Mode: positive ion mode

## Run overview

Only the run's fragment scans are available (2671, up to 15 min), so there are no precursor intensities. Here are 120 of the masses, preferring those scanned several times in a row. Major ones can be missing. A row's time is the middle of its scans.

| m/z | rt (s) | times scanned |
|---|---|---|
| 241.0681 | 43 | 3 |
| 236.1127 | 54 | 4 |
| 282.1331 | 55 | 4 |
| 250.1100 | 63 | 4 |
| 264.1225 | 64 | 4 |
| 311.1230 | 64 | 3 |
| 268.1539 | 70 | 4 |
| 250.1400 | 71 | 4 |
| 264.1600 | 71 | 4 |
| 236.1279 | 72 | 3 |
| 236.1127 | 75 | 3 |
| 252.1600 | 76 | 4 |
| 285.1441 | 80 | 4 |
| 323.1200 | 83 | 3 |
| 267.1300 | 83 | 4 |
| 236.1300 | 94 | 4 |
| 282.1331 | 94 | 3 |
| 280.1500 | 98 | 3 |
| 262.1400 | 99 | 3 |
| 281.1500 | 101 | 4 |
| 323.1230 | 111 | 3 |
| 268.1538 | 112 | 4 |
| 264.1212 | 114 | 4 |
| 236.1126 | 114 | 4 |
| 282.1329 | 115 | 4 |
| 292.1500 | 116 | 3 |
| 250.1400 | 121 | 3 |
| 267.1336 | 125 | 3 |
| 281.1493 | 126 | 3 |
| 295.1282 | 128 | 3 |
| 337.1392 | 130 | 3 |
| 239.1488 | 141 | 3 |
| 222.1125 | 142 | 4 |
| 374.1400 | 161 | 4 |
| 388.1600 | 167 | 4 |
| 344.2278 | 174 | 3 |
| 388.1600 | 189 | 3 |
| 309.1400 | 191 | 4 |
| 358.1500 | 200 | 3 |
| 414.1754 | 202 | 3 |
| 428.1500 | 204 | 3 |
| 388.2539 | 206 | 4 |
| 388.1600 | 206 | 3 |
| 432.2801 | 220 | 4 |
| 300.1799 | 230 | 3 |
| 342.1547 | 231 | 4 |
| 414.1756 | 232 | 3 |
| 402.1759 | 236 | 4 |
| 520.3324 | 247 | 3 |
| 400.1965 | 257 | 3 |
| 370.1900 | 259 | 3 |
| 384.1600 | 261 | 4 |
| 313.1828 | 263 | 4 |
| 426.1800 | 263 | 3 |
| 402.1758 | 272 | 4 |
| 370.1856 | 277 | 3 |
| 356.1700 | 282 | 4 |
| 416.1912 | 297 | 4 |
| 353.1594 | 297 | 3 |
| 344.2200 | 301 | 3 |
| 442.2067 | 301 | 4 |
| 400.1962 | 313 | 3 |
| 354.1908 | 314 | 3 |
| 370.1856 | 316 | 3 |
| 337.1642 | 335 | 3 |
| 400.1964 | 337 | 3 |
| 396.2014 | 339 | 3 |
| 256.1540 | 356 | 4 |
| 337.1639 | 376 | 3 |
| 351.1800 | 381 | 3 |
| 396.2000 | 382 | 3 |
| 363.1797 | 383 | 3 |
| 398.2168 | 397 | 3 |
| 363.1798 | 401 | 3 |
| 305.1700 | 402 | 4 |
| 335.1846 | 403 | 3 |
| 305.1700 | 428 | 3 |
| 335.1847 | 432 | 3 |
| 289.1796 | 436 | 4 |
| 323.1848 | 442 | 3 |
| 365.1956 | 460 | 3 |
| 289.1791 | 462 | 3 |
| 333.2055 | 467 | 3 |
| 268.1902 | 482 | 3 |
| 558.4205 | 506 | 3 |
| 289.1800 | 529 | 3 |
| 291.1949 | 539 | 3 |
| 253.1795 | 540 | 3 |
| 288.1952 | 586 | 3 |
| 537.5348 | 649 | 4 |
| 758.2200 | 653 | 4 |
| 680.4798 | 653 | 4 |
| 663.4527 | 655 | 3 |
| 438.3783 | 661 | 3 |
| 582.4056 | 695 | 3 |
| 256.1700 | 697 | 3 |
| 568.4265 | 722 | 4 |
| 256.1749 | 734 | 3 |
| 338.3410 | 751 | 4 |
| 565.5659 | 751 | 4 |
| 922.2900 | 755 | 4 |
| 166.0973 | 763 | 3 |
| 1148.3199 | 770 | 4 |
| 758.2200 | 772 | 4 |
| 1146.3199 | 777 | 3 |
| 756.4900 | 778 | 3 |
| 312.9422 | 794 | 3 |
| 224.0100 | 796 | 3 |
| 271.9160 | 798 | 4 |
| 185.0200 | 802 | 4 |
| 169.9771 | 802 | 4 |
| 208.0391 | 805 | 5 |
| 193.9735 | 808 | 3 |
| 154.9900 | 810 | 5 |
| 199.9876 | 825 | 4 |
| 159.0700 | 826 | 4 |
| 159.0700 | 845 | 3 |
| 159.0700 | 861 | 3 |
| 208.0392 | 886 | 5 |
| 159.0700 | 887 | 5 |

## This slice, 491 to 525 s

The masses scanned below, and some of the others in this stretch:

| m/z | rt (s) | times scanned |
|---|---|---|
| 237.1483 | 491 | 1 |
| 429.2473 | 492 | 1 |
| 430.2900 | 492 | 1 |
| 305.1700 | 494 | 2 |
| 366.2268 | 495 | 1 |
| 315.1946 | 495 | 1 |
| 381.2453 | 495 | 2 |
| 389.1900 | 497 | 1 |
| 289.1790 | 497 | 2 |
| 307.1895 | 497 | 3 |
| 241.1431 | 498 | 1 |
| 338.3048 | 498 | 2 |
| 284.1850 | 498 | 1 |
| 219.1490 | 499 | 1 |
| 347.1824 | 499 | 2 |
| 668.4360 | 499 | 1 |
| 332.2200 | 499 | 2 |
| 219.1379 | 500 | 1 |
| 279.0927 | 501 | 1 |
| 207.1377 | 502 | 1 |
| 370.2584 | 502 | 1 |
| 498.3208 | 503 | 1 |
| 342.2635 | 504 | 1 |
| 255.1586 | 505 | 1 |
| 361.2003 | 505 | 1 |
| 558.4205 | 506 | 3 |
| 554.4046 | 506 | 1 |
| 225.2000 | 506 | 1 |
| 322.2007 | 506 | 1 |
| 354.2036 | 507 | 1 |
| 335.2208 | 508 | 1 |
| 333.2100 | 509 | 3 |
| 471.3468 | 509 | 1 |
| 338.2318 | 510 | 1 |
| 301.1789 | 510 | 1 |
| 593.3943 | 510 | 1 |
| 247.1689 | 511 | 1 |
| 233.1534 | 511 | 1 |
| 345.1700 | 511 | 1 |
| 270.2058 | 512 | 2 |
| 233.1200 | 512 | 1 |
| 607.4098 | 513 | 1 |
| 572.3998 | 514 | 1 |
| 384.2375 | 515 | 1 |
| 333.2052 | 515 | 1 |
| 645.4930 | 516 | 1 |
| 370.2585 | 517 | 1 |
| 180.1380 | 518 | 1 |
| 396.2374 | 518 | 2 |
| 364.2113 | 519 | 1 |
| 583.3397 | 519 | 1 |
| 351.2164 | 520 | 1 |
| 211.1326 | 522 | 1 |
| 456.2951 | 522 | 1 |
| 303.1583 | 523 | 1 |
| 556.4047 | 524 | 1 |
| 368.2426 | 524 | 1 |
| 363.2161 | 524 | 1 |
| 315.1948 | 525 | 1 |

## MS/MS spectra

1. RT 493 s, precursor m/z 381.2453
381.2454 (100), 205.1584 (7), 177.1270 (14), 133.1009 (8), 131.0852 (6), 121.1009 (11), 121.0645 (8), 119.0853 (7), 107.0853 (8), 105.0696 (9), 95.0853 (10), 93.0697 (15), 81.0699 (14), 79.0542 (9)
Ranked ion formulas (unconfirmed): C22H37O3S+ 0.55. If C22H37O3S+: fragments: 205.1584 C14H21O+, 177.1270 C12H17O+, 131.0852 C10H11+, 121.0645 C8H9O+, 119.0853 C9H11+, 107.0853 C8H11+, 105.0696 C8H9+, 95.0853 C7H11+, 93.0697 C7H9+, 81.0699 C6H9+, 79.0542 C6H7+.

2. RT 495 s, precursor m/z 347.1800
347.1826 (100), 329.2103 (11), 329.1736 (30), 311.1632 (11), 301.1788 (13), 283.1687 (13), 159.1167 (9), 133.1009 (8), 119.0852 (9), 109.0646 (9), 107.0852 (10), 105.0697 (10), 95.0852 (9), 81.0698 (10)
Small ions: 119.0852 C9H11+, 109.0646 C7H9O+, 107.0852 C8H11+, 105.0697 C8H9+, 95.0852 C7H11+, 81.0698 C6H9+.

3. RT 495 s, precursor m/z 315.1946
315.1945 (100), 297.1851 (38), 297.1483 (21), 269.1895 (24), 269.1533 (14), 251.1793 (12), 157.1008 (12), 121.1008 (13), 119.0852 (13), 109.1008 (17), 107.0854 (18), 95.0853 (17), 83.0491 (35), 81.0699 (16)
Level 3: related to the [M+H-H2O]+ ion of 7-hydroxy-10-(hydroxymethyl)-4,8,11,15-tetramethylbicyclo[11.2.0]pentadeca-4,8,14-trien-6-one, CC1=CC(=O)C(O)C(C)=CC(CO)C(C)CC2C=C(C)C2CC1, with +O -H2 (+13.9793 Da). 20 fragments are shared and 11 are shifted. Ion formula C20H27O3+. The link is tentative.
Peak assignments: 315.1945 C20H27O3+ precursor | 297.1851 C20H25O2+ | 269.1895 C19H25O+ | 157.1008 C12H13+ | 119.0852 C9H11+ | 109.1008 C8H13+ | 107.0854 C8H11+ | 95.0853 C7H11+ | 83.0491 C5H7O+ | 81.0699 C6H9+

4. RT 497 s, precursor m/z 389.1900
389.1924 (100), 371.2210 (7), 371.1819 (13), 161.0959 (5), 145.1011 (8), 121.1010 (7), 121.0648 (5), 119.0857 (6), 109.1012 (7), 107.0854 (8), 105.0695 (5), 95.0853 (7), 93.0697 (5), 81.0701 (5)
Tentative composition C20H30NaO6+. (p = 0.77).
Peak assignments: 389.1924 C20H30NaO6+ precursor | 371.1819 C20H28NaO5+ | 161.0959 C11H13O+ | 121.0648 C8H9O+ | 119.0857 C9H11+ | 109.1012 C8H13+ | 107.0854 C8H11+ | 105.0695 C8H9+ | 95.0853 C7H11+ | 93.0697 C7H9+ | 81.0701 C6H9+

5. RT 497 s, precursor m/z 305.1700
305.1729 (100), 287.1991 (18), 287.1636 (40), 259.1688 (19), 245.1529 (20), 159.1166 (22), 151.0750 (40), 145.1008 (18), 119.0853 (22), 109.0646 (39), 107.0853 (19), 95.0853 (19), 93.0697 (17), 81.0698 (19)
Small ions: 109.0646 C7H9O+, 107.0853 C8H11+, 95.0853 C7H11+, 93.0697 C7H9+, 81.0698 C6H9+.

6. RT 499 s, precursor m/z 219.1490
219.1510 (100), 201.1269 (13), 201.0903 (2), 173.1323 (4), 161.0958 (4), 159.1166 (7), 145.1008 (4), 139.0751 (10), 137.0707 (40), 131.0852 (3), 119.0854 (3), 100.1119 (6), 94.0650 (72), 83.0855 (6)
Small ions: 173.1323 C13H17+, 137.0707 C7H9N2O+, 100.1119 C6H14N+, 94.0650 C6H8N+, 83.0855 C6H11+. Ranked ion formulas (unconfirmed): C13H19N2O+ 0.42.

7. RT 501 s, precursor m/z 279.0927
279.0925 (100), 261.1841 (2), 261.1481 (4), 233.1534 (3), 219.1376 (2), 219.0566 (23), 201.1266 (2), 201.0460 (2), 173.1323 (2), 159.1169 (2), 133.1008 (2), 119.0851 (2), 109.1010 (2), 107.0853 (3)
Tentative composition C18H16OP+.

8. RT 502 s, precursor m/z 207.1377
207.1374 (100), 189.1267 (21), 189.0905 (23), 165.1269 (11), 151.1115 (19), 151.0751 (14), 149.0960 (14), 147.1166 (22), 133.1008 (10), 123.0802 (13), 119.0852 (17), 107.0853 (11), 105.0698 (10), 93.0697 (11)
The ion is C13H19O2+. (p = 1.00).
Peak assignments: 207.1374 C13H19O2+ precursor | 189.1267 C13H17O+ | 165.1269 C11H17O+ | 151.1115 C10H15O+ | 151.0751 C9H11O2+ | 149.0960 C10H13O+ | 147.1166 C11H15+ | 123.0802 C8H11O+ | 119.0852 C9H11+ | 107.0853 C8H11+ | 105.0698 C8H9+ | 93.0697 C7H9+

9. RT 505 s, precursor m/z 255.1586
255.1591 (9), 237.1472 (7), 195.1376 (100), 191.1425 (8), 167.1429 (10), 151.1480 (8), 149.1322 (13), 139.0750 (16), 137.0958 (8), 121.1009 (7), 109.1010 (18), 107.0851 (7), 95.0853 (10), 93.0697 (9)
The ion is C14H23O4+. (p = 0.99).
Peak assignments: 255.1591 C14H23O4+ precursor | 237.1472 C14H21O3+ | 195.1376 C12H19O2+ | 191.1425 C13H19O+ | 167.1429 C11H19O+ | 151.1480 C11H19+ | 149.1322 C11H17+ | 139.0750 C8H11O2+ | 137.0958 C9H13O+ | 109.1010 C8H13+ | 107.0851 C8H11+ | 95.0853 C7H11+ | 93.0697 C7H9+

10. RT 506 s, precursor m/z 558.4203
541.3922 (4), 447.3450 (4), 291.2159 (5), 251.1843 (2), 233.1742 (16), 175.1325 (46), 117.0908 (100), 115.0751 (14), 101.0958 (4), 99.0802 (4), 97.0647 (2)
Tentatively PPG (9), CC(O)COC(C)COC(C)COC(C)COC(C)COC(C)COC(C)COC(C)COC(C)CO (C27H56O10, [M+NH4]+). (p = 0.67).
Peak assignments: 291.2159 C15H31O5+ | 233.1742 C12H25O4+ | 175.1325 C9H19O3+ | 117.0908 C6H13O2+ | 115.0751 C6H11O2+ | 101.0958 C6H13O+ | 99.0802 C6H11O+
Candidates for C27H56O10 [M+NH4]+, with the chance of each: PPG (9), CC(O)COC(C)COC(C)COC(C)COC(C)COC(C)COC(C)COC(C)COC(C)CO 0.67 | none of these 0.33

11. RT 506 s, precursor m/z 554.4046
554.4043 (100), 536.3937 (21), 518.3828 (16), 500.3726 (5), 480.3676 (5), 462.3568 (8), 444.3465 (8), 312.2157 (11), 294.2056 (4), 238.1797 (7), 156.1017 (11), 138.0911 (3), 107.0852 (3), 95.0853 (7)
C31H56NO7+; most likely C31H55NO7 as [M+H]+. No structure assigned. (p = 0.89).
Peak assignments: 554.4043 C31H56NO7+ precursor | 536.3937 C31H54NO6+ | 518.3828 C31H52NO5+ | 500.3726 C31H50NO4+ | 480.3676 C28H50NO5+ | 462.3568 C28H48NO4+ | 444.3465 C28H46NO3+ | 312.2157 C17H30NO4+ | 294.2056 C17H28NO3+ | 238.1797 C14H24NO2+ | 156.1017 C8H14NO2+ | 138.0911 C8H12NO+ | 107.0852 C8H11+ | 95.0853 C7H11+

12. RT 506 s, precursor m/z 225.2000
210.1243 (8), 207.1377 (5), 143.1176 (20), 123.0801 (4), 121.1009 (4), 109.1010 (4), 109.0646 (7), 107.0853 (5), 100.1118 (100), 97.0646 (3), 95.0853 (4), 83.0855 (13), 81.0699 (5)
Unknown.

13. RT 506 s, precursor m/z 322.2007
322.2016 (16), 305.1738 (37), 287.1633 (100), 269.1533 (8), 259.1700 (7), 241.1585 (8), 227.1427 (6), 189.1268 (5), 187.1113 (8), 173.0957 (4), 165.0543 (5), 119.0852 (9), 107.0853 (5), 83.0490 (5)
C18H28NO4+; most likely C18H24O4 as [M+NH4]+. No structure assigned. (p = 0.98).
Peak assignments: 322.2016 C18H28NO4+ precursor | 305.1738 C18H25O4+ | 287.1633 C18H23O3+ | 269.1533 C18H21O2+ | 241.1585 C17H21O+ | 227.1427 C16H19O+ | 189.1268 C13H17O+ | 187.1113 C13H15O+ | 165.0543 C9H9O3+ | 119.0852 C9H11+ | 107.0853 C8H11+ | 83.0490 C5H7O+
Candidates for C18H24O4 [M+NH4]+, with the chance of each: CC1=CC(=O)C(C)(CCC(=O)O)C2C3CC4CC12CC4(C)O3 0.14 | CC(C=CC1(O)C(C)=C(C2CC2)C(=O)CC1(C)C)=CC(=O)O 0.13 | C=CCC1=C(C)C(O)(C=CC(C)=CC(=O)O)C(C)(C)CC1=O 0.06 | CC12CCC34CC3(CC(=O)O)C(=O)CCC4C1(C)CCC2=O 0.06 | none of these 0.61

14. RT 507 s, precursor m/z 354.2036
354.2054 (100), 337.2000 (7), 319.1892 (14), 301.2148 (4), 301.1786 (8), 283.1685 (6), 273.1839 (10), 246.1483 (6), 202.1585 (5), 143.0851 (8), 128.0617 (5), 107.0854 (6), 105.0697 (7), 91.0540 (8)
Small ions: 143.0851 C11H11+, 107.0854 C8H11+, 105.0697 C8H9+, 91.0540 C7H7+.

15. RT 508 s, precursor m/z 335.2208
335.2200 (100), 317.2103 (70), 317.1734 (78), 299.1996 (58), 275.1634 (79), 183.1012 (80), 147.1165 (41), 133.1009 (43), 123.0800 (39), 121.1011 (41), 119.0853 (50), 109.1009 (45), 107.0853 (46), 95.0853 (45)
The ion is C20H31O4+. (p = 1.00).
Peak assignments: 335.2200 C20H31O4+ precursor | 317.2103 C20H29O3+ | 299.1996 C20H27O2+ | 275.1634 C17H23O3+ | 183.1012 C10H15O3+ | 147.1165 C11H15+ | 123.0800 C8H11O+ | 119.0853 C9H11+ | 109.1009 C8H13+ | 107.0853 C8H11+ | 95.0853 C7H11+

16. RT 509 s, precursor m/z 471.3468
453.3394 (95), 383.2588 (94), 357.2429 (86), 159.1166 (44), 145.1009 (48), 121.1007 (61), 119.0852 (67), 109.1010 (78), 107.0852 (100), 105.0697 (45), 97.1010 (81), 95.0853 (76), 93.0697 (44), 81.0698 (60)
C30H47O4+; most likely C30H46O4 as [M+H]+. No structure assigned. (p = 0.78).
Peak assignments: 357.2429 C23H33O3+ | 119.0852 C9H11+ | 109.1010 C8H13+ | 107.0852 C8H11+ | 105.0697 C8H9+ | 97.1010 C7H13+ | 95.0853 C7H11+ | 93.0697 C7H9+ | 81.0698 C6H9+

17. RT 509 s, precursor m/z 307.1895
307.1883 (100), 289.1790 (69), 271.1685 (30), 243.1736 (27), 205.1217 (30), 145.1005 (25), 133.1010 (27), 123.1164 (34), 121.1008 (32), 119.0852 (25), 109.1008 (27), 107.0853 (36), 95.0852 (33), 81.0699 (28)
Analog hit: 12,15-dihydroxy-7-methyl-8-oxabicyclo[11.3.0]hexadeca-2,10-dien-9-one | CC1CCCC=CC2CC(O)CC2C(O)C=CC(=O)O1 | [M+H-H2O]+ | delta +44.0262 | +C2H4O. (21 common, 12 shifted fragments) That gives C18H27O4+. Treat the relationship as a lead only.
Peak assignments: 307.1883 C18H27O4+ precursor | 289.1790 C18H25O3+ | 271.1685 C18H23O2+ | 243.1736 C17H23O+ | 123.1164 C9H15+ | 119.0852 C9H11+ | 109.1008 C8H13+ | 107.0853 C8H11+ | 95.0852 C7H11+ | 81.0699 C6H9+

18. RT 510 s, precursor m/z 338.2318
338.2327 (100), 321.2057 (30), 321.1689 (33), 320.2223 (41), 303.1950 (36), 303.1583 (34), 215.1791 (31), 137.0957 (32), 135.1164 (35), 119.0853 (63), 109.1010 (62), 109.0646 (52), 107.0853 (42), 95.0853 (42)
The ion is C19H32NO4+. (p = 0.99).
Peak assignments: 338.2327 C19H32NO4+ precursor | 321.2057 C19H29O4+ | 320.2223 C19H30NO3+ | 303.1950 C19H27O3+ | 215.1791 C16H23+ | 137.0957 C9H13O+ | 135.1164 C10H15+ | 119.0853 C9H11+ | 109.1010 C8H13+ | 109.0646 C7H9O+ | 107.0853 C8H11+ | 95.0853 C7H11+

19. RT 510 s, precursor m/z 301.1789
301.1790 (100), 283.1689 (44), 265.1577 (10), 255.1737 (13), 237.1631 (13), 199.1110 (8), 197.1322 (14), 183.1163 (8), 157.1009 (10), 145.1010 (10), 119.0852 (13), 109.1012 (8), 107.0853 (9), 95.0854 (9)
The ion is C19H25O3+. (p = 1.00).
Peak assignments: 301.1790 C19H25O3+ precursor | 283.1689 C19H23O2+ | 265.1577 C19H21O+ | 255.1737 C18H23O+ | 237.1631 C18H21+ | 199.1110 C14H15O+ | 197.1322 C15H17+ | 183.1163 C14H15+ | 157.1009 C12H13+ | 119.0852 C9H11+ | 109.1012 C8H13+ | 107.0853 C8H11+ | 95.0854 C7H11+

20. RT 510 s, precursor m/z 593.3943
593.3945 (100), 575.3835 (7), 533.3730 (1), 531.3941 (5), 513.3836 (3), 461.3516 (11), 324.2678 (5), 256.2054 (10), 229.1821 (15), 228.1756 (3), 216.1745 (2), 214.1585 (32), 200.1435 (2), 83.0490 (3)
Formula only (level 4): ion C36H53N2O5+; adduct uncertain.
Peak assignments: 593.3945 C36H53N2O5+ precursor | 575.3835 C36H51N2O4+ | 533.3730 C34H49N2O3+ | 531.3941 C35H51N2O2+ | 513.3836 C35H49N2O+ | 461.3516 C31H45N2O+ | 324.2678 C23H34N+ | 256.2054 C18H26N+ | 229.1821 C16H23N+• | 216.1745 C15H22N+ | 214.1585 C15H20N+ | 200.1435 C14H18N+ | 83.0490 C5H7O+

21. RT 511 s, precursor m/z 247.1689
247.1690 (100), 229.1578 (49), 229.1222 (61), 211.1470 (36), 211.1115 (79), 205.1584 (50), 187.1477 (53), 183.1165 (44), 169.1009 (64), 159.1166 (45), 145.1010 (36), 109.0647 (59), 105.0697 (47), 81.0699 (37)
The ion is C16H23O2+. (p = 1.00).
Peak assignments: 247.1690 C16H23O2+ precursor | 229.1578 C16H21O+ | 211.1470 C16H19+ | 205.1584 C14H21O+ | 187.1477 C14H19+ | 183.1165 C14H15+ | 169.1009 C13H13+ | 109.0647 C7H9O+ | 105.0697 C8H9+ | 81.0699 C6H9+

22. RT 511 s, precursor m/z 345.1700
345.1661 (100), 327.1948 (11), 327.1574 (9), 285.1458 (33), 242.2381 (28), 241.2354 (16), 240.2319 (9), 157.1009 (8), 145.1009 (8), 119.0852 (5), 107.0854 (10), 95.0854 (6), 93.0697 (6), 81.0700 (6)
Small ions: 157.1009 C12H13+, 119.0852 C9H11+, 107.0854 C8H11+, 95.0854 C7H11+, 93.0697 C7H9+, 81.0700 C6H9+.

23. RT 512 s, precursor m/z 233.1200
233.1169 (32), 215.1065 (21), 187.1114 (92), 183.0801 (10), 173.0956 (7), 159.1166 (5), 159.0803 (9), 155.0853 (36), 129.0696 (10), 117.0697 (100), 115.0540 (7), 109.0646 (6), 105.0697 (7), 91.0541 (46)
Unassigned.

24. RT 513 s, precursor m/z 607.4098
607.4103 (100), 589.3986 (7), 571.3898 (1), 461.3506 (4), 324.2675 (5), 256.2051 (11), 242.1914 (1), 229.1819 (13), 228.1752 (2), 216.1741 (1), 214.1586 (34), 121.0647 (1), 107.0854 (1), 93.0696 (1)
Mass differences fit H2O to 589.3986, C6H10O4 to 461.3506.

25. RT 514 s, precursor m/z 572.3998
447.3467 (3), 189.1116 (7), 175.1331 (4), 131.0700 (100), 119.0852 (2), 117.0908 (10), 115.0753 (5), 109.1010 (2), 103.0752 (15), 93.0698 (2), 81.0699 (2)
C27H58NO11+; most likely C27H54O11 as [M+NH4]+. No structure assigned. (p = 0.99). Class: Organooxygen compounds.
Peak assignments: 189.1116 C9H17O4+ | 131.0700 C6H11O3+ | 117.0908 C6H13O2+ | 115.0753 C6H11O2+ | 103.0752 C5H11O2+
Candidates for C27H54O11 [M+NH4]+, with the chance of each: CC(O)COC(C)COC(C)COC(C)COC(C)COC(C)COC(C)COC(C)COC(C)C(=O)O (in silico) 0.21 | CC(O)COC(C)COC(C)COC(C)C(=O)OC(C)COC(C)COC(C)COC(C)COC(C)CO 0.06 | CC(O)COC(C)COC(C)COC(C)COC(C)COC(C)COC(C)COC(C)COCCC(=O)O 0.04 | none of these 0.69

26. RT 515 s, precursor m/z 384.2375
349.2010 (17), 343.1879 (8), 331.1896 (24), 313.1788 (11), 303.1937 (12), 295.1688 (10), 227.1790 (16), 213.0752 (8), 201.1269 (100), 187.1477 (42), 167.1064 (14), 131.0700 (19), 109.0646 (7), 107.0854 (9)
C20H34NO6+; most likely C20H30O6 as [M+NH4]+. No structure assigned. (p = 0.96).
Peak assignments: 349.2010 C20H29O5+ | 331.1896 C20H27O4+ | 313.1788 C20H25O3+ | 295.1688 C20H23O2+ | 227.1790 C17H23+ | 213.0752 C10H13O5+ | 201.1269 C14H17O+ | 187.1477 C14H19+ | 167.1064 C10H15O2+ | 131.0700 C6H11O3+ | 109.0646 C7H9O+ | 107.0854 C8H11+

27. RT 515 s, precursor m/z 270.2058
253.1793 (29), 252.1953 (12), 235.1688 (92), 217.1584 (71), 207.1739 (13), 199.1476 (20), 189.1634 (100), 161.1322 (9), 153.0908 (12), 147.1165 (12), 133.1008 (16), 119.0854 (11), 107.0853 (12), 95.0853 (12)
C15H28NO3+; most likely C15H24O3 as [M+NH4]+. No structure assigned. (p = 0.98).
Peak assignments: 253.1793 C15H25O3+ | 252.1953 C15H26NO2+ | 235.1688 C15H23O2+ | 217.1584 C15H21O+ | 207.1739 C14H23O+ | 199.1476 C15H19+ | 189.1634 C14H21+ | 161.1322 C12H17+ | 153.0908 C9H13O2+ | 147.1165 C11H15+ | 119.0854 C9H11+ | 107.0853 C8H11+ | 95.0853 C7H11+

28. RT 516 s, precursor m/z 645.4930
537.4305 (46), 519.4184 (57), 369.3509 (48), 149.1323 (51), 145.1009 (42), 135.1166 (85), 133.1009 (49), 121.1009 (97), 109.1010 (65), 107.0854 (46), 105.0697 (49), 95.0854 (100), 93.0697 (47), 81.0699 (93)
Small ions: 149.1323 C11H17+, 135.1166 C10H15+, 109.1010 C8H13+, 107.0854 C8H11+, 105.0697 C8H9+, 95.0854 C7H11+, 93.0697 C7H9+, 81.0699 C6H9+. Ranked ion formulas (unconfirmed): C37H65N4O5+ 0.09.

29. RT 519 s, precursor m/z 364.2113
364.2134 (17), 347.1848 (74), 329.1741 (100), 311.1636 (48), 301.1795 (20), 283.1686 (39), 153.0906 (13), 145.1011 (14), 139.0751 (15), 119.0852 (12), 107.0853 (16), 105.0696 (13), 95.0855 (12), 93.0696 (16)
C20H30NO5+; most likely C20H26O5 as [M+NH4]+. No structure assigned. (p = 0.98).
Peak assignments: 364.2134 C20H30NO5+ precursor | 347.1848 C20H27O5+ | 329.1741 C20H25O4+ | 311.1636 C20H23O3+ | 301.1795 C19H25O3+ | 283.1686 C19H23O2+ | 153.0906 C9H13O2+ | 139.0751 C8H11O2+ | 119.0852 C9H11+ | 107.0853 C8H11+ | 105.0696 C8H9+ | 95.0855 C7H11+ | 93.0696 C7H9+

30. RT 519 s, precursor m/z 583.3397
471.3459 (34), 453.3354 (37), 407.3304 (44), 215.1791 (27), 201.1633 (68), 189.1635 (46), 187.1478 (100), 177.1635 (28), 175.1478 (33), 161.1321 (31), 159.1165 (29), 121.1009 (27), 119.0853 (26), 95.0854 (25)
Small ions: 161.1321 C12H17+, 119.0853 C9H11+, 95.0854 C7H11+. Ranked ion formulas (unconfirmed): C31H52O8P+ 0.24; C38H47O5+ 0.09.

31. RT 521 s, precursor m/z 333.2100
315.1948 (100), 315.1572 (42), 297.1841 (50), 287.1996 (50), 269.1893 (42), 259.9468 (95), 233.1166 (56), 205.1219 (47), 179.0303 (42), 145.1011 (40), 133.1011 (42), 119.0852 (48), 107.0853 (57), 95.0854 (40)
Small ions: 119.0852 C9H11+, 107.0853 C8H11+, 95.0854 C7H11+.

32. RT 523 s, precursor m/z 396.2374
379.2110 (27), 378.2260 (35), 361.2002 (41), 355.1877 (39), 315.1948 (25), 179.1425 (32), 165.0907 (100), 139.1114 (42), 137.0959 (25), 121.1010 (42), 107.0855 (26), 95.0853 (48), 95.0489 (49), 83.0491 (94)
The ion is C21H34NO6+. (p = 1.00).
Peak assignments: 379.2110 C21H31O6+ | 378.2260 C21H32NO5+ | 361.2002 C21H29O5+ | 315.1948 C20H27O3+ | 179.1425 C12H19O+ | 165.0907 C10H13O2+ | 139.1114 C9H15O+ | 137.0959 C9H13O+ | 107.0855 C8H11+ | 95.0853 C7H11+ | 95.0489 C6H7O+ | 83.0491 C5H7O+

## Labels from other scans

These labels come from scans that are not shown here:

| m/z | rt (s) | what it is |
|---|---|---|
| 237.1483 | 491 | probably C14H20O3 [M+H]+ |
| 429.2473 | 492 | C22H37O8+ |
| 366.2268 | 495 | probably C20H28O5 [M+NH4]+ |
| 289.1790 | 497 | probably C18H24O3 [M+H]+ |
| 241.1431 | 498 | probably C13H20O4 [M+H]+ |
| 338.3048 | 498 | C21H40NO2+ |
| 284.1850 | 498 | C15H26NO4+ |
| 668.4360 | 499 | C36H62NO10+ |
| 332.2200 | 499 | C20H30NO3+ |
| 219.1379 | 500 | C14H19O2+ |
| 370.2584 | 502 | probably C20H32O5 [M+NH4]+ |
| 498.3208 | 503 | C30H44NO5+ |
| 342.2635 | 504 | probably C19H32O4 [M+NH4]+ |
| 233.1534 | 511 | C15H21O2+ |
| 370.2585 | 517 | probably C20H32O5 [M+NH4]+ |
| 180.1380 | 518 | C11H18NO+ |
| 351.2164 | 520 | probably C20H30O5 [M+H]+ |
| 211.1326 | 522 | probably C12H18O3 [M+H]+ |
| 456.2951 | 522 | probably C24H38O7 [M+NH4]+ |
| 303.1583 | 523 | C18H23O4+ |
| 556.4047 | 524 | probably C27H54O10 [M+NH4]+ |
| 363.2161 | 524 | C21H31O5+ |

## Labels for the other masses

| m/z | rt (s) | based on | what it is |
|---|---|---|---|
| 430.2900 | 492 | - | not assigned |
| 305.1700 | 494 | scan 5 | not assigned |
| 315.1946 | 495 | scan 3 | C20H27O3+ |
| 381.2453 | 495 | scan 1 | not assigned |
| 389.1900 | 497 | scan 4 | tentatively C20H30NaO6+ |
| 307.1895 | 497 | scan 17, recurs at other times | C18H27O4+ (perhaps background, or a peak's tail) |
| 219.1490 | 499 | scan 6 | not assigned |
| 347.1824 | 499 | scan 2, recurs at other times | not assigned (perhaps background, or a peak's tail) |
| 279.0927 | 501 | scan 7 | tentatively C18H16OP+ |
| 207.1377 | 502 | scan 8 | C13H19O2+ |
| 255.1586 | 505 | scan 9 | C14H23O4+ |
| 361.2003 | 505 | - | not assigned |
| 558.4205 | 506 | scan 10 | tentatively PPG (9), C27H56O10 [M+NH4]+, usually a lab contaminant |
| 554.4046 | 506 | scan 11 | probably C31H55NO7 [M+H]+ |
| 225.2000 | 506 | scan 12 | not assigned |
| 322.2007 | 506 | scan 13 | probably C18H24O4 [M+NH4]+ |
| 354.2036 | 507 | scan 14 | not assigned |
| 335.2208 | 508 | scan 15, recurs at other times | C20H31O4+ (perhaps background, or a peak's tail) |
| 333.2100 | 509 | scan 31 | not assigned |
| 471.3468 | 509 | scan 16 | probably C30H46O4 [M+H]+ |
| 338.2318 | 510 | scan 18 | C19H32NO4+ |
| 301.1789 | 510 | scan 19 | C19H25O3+ |
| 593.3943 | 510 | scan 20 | C36H53N2O5+ |
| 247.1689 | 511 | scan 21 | C16H23O2+ |
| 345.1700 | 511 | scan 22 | not assigned |
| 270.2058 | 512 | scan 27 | probably C15H24O3 [M+NH4]+ |
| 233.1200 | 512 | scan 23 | not assigned |
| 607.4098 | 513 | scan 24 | not assigned |
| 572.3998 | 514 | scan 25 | probably C27H54O11 [M+NH4]+ |
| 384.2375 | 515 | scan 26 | probably C20H30O6 [M+NH4]+ |
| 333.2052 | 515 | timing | probably [M+H-H2O]+ of the molecule that gives 351.2164 (C20H30O5) |
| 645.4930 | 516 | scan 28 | not assigned |
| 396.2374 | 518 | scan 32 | C21H34NO6+ |
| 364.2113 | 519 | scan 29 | probably C20H26O5 [M+NH4]+ |
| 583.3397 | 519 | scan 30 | not assigned |
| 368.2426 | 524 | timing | probably [M+NH4]+ of the molecule that gives 351.2164 (C20H30O5) |
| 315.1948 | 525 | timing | probably [M+H-2H2O]+ of the molecule that gives 351.2164 (C20H30O5) |

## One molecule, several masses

- At 520 s, 4 masses probably come from one molecule, C20H30O5: 351.2164 [M+H]+, 368.2426 [M+NH4]+, 333.2052 [M+H-H2O]+ and 315.1948 [M+H-2H2O]+.